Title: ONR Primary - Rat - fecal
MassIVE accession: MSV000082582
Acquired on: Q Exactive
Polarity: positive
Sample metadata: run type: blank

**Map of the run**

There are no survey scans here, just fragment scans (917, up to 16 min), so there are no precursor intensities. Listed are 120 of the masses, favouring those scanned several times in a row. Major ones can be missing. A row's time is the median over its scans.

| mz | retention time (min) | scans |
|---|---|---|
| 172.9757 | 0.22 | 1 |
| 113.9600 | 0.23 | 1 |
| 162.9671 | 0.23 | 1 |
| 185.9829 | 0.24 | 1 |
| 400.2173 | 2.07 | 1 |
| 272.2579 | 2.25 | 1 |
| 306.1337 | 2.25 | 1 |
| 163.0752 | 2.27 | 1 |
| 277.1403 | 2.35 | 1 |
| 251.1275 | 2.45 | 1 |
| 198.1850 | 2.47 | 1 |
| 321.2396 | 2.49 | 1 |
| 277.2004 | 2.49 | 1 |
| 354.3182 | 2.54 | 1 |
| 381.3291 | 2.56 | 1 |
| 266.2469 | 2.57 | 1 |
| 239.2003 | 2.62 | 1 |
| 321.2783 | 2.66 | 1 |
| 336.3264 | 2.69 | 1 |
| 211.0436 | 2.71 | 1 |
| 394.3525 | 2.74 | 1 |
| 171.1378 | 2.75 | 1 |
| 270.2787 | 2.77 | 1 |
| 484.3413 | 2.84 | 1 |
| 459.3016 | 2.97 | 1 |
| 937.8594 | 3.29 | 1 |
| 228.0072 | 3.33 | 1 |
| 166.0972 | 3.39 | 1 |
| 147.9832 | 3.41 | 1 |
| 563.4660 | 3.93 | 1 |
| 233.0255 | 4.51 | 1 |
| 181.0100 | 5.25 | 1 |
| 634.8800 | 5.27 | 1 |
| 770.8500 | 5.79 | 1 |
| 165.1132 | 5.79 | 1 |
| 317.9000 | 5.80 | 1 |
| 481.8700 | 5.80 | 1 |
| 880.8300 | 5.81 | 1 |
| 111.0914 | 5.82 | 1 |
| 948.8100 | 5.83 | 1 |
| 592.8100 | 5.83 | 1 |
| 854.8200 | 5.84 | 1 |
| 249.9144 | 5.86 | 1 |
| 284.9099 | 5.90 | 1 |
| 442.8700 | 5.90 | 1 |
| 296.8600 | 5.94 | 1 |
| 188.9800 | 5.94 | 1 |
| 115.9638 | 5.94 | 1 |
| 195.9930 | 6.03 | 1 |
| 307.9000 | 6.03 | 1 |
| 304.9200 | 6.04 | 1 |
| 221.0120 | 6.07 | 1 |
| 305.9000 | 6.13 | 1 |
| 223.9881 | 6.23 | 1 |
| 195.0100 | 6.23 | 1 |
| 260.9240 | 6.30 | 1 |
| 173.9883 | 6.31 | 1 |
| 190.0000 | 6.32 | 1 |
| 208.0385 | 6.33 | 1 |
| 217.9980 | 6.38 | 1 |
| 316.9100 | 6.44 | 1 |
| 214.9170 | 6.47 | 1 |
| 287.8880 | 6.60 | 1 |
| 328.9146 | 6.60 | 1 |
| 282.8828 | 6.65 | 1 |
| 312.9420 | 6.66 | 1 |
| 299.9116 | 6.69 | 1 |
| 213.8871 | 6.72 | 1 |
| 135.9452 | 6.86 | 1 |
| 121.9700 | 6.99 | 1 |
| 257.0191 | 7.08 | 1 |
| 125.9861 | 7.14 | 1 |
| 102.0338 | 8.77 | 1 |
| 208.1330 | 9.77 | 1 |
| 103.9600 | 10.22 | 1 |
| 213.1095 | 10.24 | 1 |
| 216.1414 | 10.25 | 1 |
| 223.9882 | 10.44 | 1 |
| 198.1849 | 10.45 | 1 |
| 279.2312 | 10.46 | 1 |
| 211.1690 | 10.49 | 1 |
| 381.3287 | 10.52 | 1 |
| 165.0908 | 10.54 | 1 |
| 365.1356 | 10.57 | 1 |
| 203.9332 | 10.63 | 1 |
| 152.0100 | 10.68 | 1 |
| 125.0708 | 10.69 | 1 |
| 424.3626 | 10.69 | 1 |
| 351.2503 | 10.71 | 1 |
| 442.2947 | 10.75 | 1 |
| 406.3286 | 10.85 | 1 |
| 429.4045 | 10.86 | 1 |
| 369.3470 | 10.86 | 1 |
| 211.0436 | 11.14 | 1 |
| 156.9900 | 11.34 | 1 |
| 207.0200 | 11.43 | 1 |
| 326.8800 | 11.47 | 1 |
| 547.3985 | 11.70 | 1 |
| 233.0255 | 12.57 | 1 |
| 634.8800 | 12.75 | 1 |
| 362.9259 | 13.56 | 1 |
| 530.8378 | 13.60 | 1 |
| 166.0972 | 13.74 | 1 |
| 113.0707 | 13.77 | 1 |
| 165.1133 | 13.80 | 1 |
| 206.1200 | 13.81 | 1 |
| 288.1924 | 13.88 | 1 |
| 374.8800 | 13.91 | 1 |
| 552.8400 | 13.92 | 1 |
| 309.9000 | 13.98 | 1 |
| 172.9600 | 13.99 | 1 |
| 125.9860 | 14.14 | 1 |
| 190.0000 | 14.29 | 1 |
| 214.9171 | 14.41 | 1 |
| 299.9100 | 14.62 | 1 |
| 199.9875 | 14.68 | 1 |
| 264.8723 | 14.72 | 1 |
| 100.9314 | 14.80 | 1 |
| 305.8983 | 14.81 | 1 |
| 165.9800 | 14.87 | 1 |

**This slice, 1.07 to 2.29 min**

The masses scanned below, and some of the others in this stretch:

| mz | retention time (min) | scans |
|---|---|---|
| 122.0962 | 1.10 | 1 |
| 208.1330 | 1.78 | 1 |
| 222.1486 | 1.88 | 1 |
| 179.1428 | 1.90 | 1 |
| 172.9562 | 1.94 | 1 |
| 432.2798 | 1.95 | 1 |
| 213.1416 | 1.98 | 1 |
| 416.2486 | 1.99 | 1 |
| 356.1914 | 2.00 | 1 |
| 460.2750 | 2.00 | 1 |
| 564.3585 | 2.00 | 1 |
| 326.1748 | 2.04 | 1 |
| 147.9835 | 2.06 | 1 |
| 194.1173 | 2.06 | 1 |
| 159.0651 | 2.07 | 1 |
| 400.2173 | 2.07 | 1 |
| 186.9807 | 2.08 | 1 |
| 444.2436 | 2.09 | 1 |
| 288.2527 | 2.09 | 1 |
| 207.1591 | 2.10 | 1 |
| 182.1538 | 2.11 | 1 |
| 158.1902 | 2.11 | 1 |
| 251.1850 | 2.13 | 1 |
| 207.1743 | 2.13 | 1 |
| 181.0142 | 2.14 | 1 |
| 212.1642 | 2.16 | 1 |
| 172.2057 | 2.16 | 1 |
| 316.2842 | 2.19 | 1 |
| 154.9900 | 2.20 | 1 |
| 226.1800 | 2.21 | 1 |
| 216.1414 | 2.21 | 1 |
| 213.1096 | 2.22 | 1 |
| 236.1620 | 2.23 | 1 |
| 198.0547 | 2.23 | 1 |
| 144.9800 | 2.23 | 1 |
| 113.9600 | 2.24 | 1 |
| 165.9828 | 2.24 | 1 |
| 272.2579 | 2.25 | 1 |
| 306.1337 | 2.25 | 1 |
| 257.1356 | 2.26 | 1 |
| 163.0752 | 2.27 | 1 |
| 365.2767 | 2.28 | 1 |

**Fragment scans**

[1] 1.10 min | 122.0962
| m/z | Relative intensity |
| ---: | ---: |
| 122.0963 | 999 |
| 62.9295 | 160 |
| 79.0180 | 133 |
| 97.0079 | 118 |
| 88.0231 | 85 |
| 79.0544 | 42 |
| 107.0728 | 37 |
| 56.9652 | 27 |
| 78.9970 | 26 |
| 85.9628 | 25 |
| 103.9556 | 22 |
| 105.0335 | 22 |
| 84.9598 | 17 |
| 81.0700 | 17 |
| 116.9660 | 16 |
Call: C8H12N+; most likely C8H11N as [M+H]+. No structure assigned.

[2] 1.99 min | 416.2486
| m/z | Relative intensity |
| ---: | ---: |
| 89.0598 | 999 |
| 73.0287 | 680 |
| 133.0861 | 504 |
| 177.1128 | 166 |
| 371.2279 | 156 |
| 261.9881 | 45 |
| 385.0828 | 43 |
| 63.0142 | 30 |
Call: C17H38NO10+; most likely C17H34O10 as [M+NH4]+. No structure assigned. Class: Carboxylic acids and derivatives.
Structure candidates for C17H34O10 [M+NH4]+, most likely first: 21% O=COCCOCCOCCOCCOCCOCCOCCOCCO (in silico) | 79% other
Peak assignments: 73.0287 C3H5O2+ | 89.0598 C4H9O2+ | 133.0861 C6H13O3+ | 177.1128 C8H17O4+ | 371.2279 C16H35O9+

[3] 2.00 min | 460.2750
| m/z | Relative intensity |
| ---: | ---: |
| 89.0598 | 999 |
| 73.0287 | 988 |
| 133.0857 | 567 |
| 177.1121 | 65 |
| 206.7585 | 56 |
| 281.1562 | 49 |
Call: C19H42NO11+; most likely C19H38O11 as [M+NH4]+. No structure assigned. Class: Carboxylic acids and derivatives.
Structure candidates for C19H38O11 [M+NH4]+, most likely first: 21% O=COCCOCCOCCOCCOCCOCCOCCOCCOCCO (in silico) | 79% other
Peak assignments: 73.0287 C3H5O2+ | 89.0598 C4H9O2+ | 133.0857 C6H13O3+ | 177.1121 C8H17O4+

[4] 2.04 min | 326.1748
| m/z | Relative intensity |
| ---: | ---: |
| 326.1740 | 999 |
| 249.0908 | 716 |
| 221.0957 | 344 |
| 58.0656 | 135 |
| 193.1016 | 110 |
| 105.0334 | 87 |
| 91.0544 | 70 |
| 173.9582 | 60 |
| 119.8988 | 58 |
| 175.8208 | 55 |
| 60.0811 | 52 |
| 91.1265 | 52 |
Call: The ion is C20H24NO3+.
Peak assignments: 58.0656 C3H8N+ | 60.0811 C3H10N+ | 91.0544 C7H7+ | 105.0334 C7H5O+ | 193.1016 C15H13+ | 221.0957 C16H13O+ | 249.0908 C17H13O2+ | 326.1740 C20H24NO3+ precursor

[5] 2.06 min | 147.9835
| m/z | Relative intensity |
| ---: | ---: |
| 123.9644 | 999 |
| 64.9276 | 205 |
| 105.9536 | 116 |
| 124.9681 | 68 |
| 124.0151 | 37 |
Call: Reads as inorganic or metal-containing ion.

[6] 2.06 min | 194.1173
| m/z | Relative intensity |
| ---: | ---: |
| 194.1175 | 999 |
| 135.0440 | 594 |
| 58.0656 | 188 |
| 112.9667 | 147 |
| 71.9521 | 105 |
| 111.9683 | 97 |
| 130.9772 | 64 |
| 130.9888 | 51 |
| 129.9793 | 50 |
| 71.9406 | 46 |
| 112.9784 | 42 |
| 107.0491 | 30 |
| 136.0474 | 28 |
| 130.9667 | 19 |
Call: C11H16NO2+; most likely C11H16NO2 as [M]+. No structure assigned.
Structure candidates for C11H16NO2 [M]+, most likely first: 33% (4-carboxyphenyl)methyl-trimethylazanium, C[N+](C)(C)Cc1ccc(C(=O)O)cc1 | 67% other
Peak assignments: 58.0656 C3H8N+ | 107.0491 C7H7O+ | 135.0440 C8H7O2+ | 194.1175 C11H16NO2+ precursor

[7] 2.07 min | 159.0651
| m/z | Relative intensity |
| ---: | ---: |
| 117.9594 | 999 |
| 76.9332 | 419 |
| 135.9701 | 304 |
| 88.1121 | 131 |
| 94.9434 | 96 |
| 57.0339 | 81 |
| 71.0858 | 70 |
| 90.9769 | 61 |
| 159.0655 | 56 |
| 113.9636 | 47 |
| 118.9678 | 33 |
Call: Reads as inorganic or metal-containing ion.

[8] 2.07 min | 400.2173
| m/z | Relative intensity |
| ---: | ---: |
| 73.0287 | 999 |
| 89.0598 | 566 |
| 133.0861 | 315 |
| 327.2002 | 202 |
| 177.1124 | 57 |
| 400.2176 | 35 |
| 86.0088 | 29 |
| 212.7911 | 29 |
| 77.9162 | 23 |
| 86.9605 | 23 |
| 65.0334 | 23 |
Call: Best ion formula, uncertain: C16H34NO10+.
Structure candidates for C16H30O10 [M+NH4]+, most likely first: 22% O=C(O)CCOCCOCCOCCOCCOCCOCCC(=O)O | 3% O=COCCOCCOCCOCCOCCOCCOCCOC=O (in silico) | 75% other
Peak assignments: 73.0287 C3H5O2+ | 89.0598 C4H9O2+ | 133.0861 C6H13O3+ | 177.1124 C8H17O4+ | 327.2002 C14H31O8+ | 400.2176 C16H34NO10+ precursor

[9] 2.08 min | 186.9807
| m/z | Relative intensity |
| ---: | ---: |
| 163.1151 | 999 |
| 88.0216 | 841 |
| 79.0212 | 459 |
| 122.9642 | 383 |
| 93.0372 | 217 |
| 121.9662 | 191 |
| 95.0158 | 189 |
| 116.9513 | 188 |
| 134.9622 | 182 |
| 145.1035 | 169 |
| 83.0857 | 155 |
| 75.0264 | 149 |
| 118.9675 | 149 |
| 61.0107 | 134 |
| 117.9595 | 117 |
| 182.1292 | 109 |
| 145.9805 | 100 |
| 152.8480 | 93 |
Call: Precursor loses CH2O2 + H2O to 122.9642.

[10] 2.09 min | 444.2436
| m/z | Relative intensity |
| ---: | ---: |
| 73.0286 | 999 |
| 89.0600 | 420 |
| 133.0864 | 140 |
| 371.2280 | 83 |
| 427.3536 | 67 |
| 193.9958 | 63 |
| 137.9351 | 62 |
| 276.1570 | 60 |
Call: C18H38NO11+; most likely C18H34O11 as [M+NH4]+. No structure assigned. Class: Carboxylic acids and derivatives.
Structure candidates for C18H34O11 [M+NH4]+, most likely first: 15% O=C(O)CCOCCOCCOCCOCCOCCOCCOCCC(=O)O | 14% O=COCCOCCOCCOCCOCCOCCOCCOCCOC=O (in silico) | 71% other
Peak assignments: 73.0286 C3H5O2+ | 89.0600 C4H9O2+ | 133.0864 C6H13O3+ | 371.2280 C16H35O9+

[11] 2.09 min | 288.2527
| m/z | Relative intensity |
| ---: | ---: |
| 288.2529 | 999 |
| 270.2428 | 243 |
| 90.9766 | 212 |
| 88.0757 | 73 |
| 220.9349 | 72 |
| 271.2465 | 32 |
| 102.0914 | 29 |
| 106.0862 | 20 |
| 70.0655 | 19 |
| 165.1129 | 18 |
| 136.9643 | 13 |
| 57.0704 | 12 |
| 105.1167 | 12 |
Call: The ion is C16H34NO3+.
Peak assignments: 57.0704 C4H9+ | 70.0655 C4H8N+ | 88.0757 C4H10NO+ | 102.0914 C5H12NO+ | 106.0862 C4H12NO2+ | 270.2428 C16H32NO2+ | 288.2529 C16H34NO3+ precursor

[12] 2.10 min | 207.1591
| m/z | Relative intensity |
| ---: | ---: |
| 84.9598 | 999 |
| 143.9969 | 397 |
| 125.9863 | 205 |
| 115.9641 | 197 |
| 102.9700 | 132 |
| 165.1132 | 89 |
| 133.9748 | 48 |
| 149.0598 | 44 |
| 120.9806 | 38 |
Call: Best ion formula, uncertain: C10H23O4+. A better scan would help confirm this. Some main peaks are unassigned, so the spectrum may be mixed.

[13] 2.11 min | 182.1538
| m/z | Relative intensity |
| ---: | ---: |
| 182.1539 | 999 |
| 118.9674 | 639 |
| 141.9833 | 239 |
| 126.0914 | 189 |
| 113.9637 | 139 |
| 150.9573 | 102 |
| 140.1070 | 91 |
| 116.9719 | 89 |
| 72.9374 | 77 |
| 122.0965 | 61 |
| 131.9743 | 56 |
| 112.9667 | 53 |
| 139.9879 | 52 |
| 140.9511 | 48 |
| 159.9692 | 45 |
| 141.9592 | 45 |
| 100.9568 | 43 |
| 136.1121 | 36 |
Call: Reads as inorganic or metal-containing ion.

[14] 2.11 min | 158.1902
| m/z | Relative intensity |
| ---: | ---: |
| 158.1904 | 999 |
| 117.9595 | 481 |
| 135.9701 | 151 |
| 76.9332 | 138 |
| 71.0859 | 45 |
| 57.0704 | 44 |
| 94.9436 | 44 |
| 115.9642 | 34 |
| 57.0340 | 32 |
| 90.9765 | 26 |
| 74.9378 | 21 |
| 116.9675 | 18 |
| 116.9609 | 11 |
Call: Best ion formula, uncertain: C10H24N+.

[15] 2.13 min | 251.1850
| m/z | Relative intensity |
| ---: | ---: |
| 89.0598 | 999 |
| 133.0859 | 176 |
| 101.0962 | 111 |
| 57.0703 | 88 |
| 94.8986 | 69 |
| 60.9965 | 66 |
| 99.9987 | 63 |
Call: Likely Tetraethyleneglycol monobutyl ether, CCCCOCCOCCOCCOCCO or a close isomer (C12H26O5, [M+H]+). Class: Organooxygen compounds.
Structure candidates for C12H26O5 [M+H]+, most likely first: 40% Tetraethyleneglycol monobutyl ether, CCCCOCCOCCOCCOCCO | 60% other
Peak assignments: 57.0703 C4H9+ | 89.0598 C4H9O2+ | 101.0962 C6H13O+ | 133.0859 C6H13O3+

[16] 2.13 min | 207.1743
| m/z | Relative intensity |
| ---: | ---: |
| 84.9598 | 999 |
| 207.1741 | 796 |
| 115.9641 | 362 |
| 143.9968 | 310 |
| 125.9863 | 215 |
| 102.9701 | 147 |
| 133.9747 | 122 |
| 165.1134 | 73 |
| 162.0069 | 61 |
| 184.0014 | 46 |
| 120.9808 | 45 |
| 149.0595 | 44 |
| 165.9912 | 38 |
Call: Best ion formula, uncertain: C14H23O+. This spectrum alone may not be enough to confirm it. Some main peaks are unassigned, so the spectrum may be mixed.

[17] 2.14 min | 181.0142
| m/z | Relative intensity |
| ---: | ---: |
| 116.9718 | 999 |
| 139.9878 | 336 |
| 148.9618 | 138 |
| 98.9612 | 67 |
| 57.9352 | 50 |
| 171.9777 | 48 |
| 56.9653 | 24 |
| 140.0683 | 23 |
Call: Reads as inorganic or metal-containing ion.

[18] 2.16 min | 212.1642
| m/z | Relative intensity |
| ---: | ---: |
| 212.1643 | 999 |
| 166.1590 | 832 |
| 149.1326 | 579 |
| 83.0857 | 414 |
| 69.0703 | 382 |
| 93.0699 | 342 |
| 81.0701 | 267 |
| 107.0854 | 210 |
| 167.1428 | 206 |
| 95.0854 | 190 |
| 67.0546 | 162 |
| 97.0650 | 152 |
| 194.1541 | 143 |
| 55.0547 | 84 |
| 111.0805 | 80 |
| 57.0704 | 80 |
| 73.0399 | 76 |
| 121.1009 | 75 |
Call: The ion is C12H22NO2+.
Peak assignments: 55.0547 C4H7+ | 57.0704 C4H9+ | 67.0546 C5H7+ | 69.0703 C5H9+ | 81.0701 C6H9+ | 83.0857 C6H11+ | 93.0699 C7H9+ | 95.0854 C7H11+ | 97.0650 C6H9O+ | 107.0854 C8H11+ | 111.0805 C7H11O+ | 121.1009 C9H13+ | 149.1326 C11H17+ | 166.1590 C11H20N+ | 167.1428 C11H19O+ | 194.1541 C12H20NO+ | 212.1643 C12H22NO2+ precursor

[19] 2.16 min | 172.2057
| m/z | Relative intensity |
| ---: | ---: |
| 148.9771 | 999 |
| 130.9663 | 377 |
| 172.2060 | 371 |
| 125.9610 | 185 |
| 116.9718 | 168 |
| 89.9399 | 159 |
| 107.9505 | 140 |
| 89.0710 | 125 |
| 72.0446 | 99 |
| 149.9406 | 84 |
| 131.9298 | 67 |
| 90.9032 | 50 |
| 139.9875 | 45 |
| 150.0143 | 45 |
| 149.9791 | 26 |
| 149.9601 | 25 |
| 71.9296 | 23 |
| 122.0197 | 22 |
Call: Best ion formula, uncertain: C11H26N+. Some main peaks are unassigned, so the spectrum may be mixed.

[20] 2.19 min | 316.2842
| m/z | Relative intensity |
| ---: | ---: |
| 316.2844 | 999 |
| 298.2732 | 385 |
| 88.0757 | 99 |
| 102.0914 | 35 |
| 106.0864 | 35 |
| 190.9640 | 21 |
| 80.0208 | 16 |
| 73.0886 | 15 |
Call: The ion is C18H38NO3+.
Peak assignments: 88.0757 C4H10NO+ | 102.0914 C5H12NO+ | 106.0864 C4H12NO2+ | 298.2732 C18H36NO2+ | 316.2844 C18H38NO3+ precursor

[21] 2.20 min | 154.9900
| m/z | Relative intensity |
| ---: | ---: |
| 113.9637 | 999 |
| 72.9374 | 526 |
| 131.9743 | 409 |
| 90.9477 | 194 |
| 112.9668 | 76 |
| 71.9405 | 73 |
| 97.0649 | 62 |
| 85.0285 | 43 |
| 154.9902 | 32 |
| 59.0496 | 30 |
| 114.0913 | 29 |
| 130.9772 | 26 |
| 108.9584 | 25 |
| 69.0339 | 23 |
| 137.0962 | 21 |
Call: Reads as inorganic or metal-containing ion.

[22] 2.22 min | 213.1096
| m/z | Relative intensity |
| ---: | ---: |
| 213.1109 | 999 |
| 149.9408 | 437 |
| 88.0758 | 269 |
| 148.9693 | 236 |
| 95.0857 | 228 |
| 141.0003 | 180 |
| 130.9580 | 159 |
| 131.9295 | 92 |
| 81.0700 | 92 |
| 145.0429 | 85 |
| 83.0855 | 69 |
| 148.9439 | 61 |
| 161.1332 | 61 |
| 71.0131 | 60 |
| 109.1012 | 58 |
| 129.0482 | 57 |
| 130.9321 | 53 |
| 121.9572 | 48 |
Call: No confident match or formula.

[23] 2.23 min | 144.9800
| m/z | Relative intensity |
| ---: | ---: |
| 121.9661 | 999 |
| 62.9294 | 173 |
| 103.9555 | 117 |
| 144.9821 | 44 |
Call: Reads as inorganic or metal-containing ion. A better scan would help confirm this.

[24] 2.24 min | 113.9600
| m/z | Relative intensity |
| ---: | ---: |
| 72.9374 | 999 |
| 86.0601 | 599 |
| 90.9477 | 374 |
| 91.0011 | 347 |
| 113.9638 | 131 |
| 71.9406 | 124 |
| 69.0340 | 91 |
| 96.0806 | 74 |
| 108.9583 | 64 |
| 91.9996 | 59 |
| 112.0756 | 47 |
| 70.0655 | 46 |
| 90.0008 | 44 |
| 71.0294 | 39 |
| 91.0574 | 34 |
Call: Reads as inorganic or metal-containing ion. A better scan would help confirm this.

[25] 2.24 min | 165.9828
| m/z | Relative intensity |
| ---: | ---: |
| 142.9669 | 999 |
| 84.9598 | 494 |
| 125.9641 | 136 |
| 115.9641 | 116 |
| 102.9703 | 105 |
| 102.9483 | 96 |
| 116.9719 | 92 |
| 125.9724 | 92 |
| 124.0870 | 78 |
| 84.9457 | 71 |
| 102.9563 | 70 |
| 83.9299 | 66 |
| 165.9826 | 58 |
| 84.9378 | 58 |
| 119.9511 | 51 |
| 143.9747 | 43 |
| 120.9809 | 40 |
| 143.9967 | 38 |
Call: Reads as inorganic or metal-containing ion.

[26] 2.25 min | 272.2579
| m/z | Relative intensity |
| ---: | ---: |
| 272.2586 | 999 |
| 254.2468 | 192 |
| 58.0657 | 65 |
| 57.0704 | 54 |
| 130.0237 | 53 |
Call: C16H34NO2+; most likely C16H33NO2 as [M+H]+. No structure assigned.
Structure candidates for C16H33NO2 [M+H]+, most likely first: 19% 3-dehydrohexadecasphinganine, CCCCCCCCCCCCCC(=O)C(N)CO | 11% N-dodecyl-3-hydroxybutanamide, CCCCCCCCCCCCNC(=O)CC(C)O | 10% CCCCCCCCCC(O)CC(=O)NCC(C)C (in silico) | 60% other
Peak assignments: 57.0704 C4H9+ | 58.0657 C3H8N+ | 254.2468 C16H32NO+ | 272.2586 C16H34NO2+ precursor

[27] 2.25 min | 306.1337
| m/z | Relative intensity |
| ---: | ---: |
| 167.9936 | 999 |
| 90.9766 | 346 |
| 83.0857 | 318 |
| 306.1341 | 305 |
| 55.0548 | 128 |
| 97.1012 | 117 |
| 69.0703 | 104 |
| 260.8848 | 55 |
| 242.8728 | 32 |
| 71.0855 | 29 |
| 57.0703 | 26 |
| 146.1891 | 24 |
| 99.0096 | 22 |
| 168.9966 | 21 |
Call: Best ion formula, uncertain: C17H24NS2+.
Peak assignments: 55.0548 C4H7+ | 69.0703 C5H9+ | 83.0857 C6H11+ | 97.1012 C7H13+ | 167.9936 C7H6NS2+ | 306.1341 C17H24NS2+ precursor

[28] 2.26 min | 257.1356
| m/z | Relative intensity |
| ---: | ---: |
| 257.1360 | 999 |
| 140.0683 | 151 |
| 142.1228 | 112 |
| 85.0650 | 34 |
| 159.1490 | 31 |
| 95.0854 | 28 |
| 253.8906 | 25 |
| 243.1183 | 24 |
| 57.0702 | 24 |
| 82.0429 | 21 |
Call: The ion is C11H22NaO5+. This ion alone may not settle the call.

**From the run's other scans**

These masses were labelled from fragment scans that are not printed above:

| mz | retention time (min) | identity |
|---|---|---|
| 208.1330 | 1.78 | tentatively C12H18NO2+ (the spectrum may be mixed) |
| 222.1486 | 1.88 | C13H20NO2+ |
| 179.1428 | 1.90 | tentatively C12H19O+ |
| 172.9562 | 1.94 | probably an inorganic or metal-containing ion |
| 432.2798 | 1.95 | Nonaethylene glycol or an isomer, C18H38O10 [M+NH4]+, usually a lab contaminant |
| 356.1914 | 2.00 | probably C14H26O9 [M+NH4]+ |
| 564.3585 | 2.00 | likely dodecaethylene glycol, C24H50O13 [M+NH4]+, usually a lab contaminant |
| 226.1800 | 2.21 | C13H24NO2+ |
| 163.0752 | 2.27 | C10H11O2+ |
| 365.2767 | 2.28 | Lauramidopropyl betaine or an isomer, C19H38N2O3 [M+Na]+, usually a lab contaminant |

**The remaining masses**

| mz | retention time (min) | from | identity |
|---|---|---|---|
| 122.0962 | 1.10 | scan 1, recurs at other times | probably C8H11N [M+H]+ (perhaps background, or a peak's tail) |
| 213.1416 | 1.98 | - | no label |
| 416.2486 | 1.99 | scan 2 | probably C17H34O10 [M+NH4]+ |
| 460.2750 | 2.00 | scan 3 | probably C19H38O11 [M+NH4]+ |
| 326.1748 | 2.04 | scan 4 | C20H24NO3+ |
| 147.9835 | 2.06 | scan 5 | probably an inorganic or metal-containing ion |
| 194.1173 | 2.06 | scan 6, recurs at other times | probably C11H16NO2 [M]+ (perhaps background, or a peak's tail) |
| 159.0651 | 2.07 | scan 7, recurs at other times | probably an inorganic or metal-containing ion (perhaps background, or a peak's tail) |
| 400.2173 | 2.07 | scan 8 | tentatively C16H34NO10+ |
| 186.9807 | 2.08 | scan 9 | no label |
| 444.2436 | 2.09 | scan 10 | probably C18H34O11 [M+NH4]+ |
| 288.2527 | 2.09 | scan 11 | C16H34NO3+ |
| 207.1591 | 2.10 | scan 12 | tentatively C10H23O4+ (the spectrum may be mixed) |
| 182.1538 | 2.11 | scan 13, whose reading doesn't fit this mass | no label |
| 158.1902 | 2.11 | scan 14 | tentatively C10H24N+ |
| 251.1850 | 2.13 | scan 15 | likely Tetraethyleneglycol monobutyl ether or an isomer, C12H26O5 [M+H]+, usually a lab contaminant |
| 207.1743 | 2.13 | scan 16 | tentatively C14H23O+ (the spectrum may be mixed) |
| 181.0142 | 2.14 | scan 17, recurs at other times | probably an inorganic or metal-containing ion (perhaps background, or a peak's tail) |
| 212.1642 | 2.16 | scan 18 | C12H22NO2+ |
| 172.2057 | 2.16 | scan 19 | tentatively C11H26N+ (the spectrum may be mixed) |
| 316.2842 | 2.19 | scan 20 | C18H38NO3+ |
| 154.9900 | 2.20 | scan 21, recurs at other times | probably an inorganic or metal-containing ion (perhaps background, or a peak's tail) |
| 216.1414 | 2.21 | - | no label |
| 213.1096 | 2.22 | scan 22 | no label |
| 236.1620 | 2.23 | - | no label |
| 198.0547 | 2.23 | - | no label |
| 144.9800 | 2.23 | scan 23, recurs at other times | probably an inorganic or metal-containing ion (perhaps background, or a peak's tail) |
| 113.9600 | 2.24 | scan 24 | probably an inorganic or metal-containing ion |
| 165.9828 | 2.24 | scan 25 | probably an inorganic or metal-containing ion |
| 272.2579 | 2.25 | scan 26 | probably C16H33NO2 [M+H]+ |
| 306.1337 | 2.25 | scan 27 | tentatively C17H24NS2+ |
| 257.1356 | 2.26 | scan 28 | probably C11H22NaO5+ |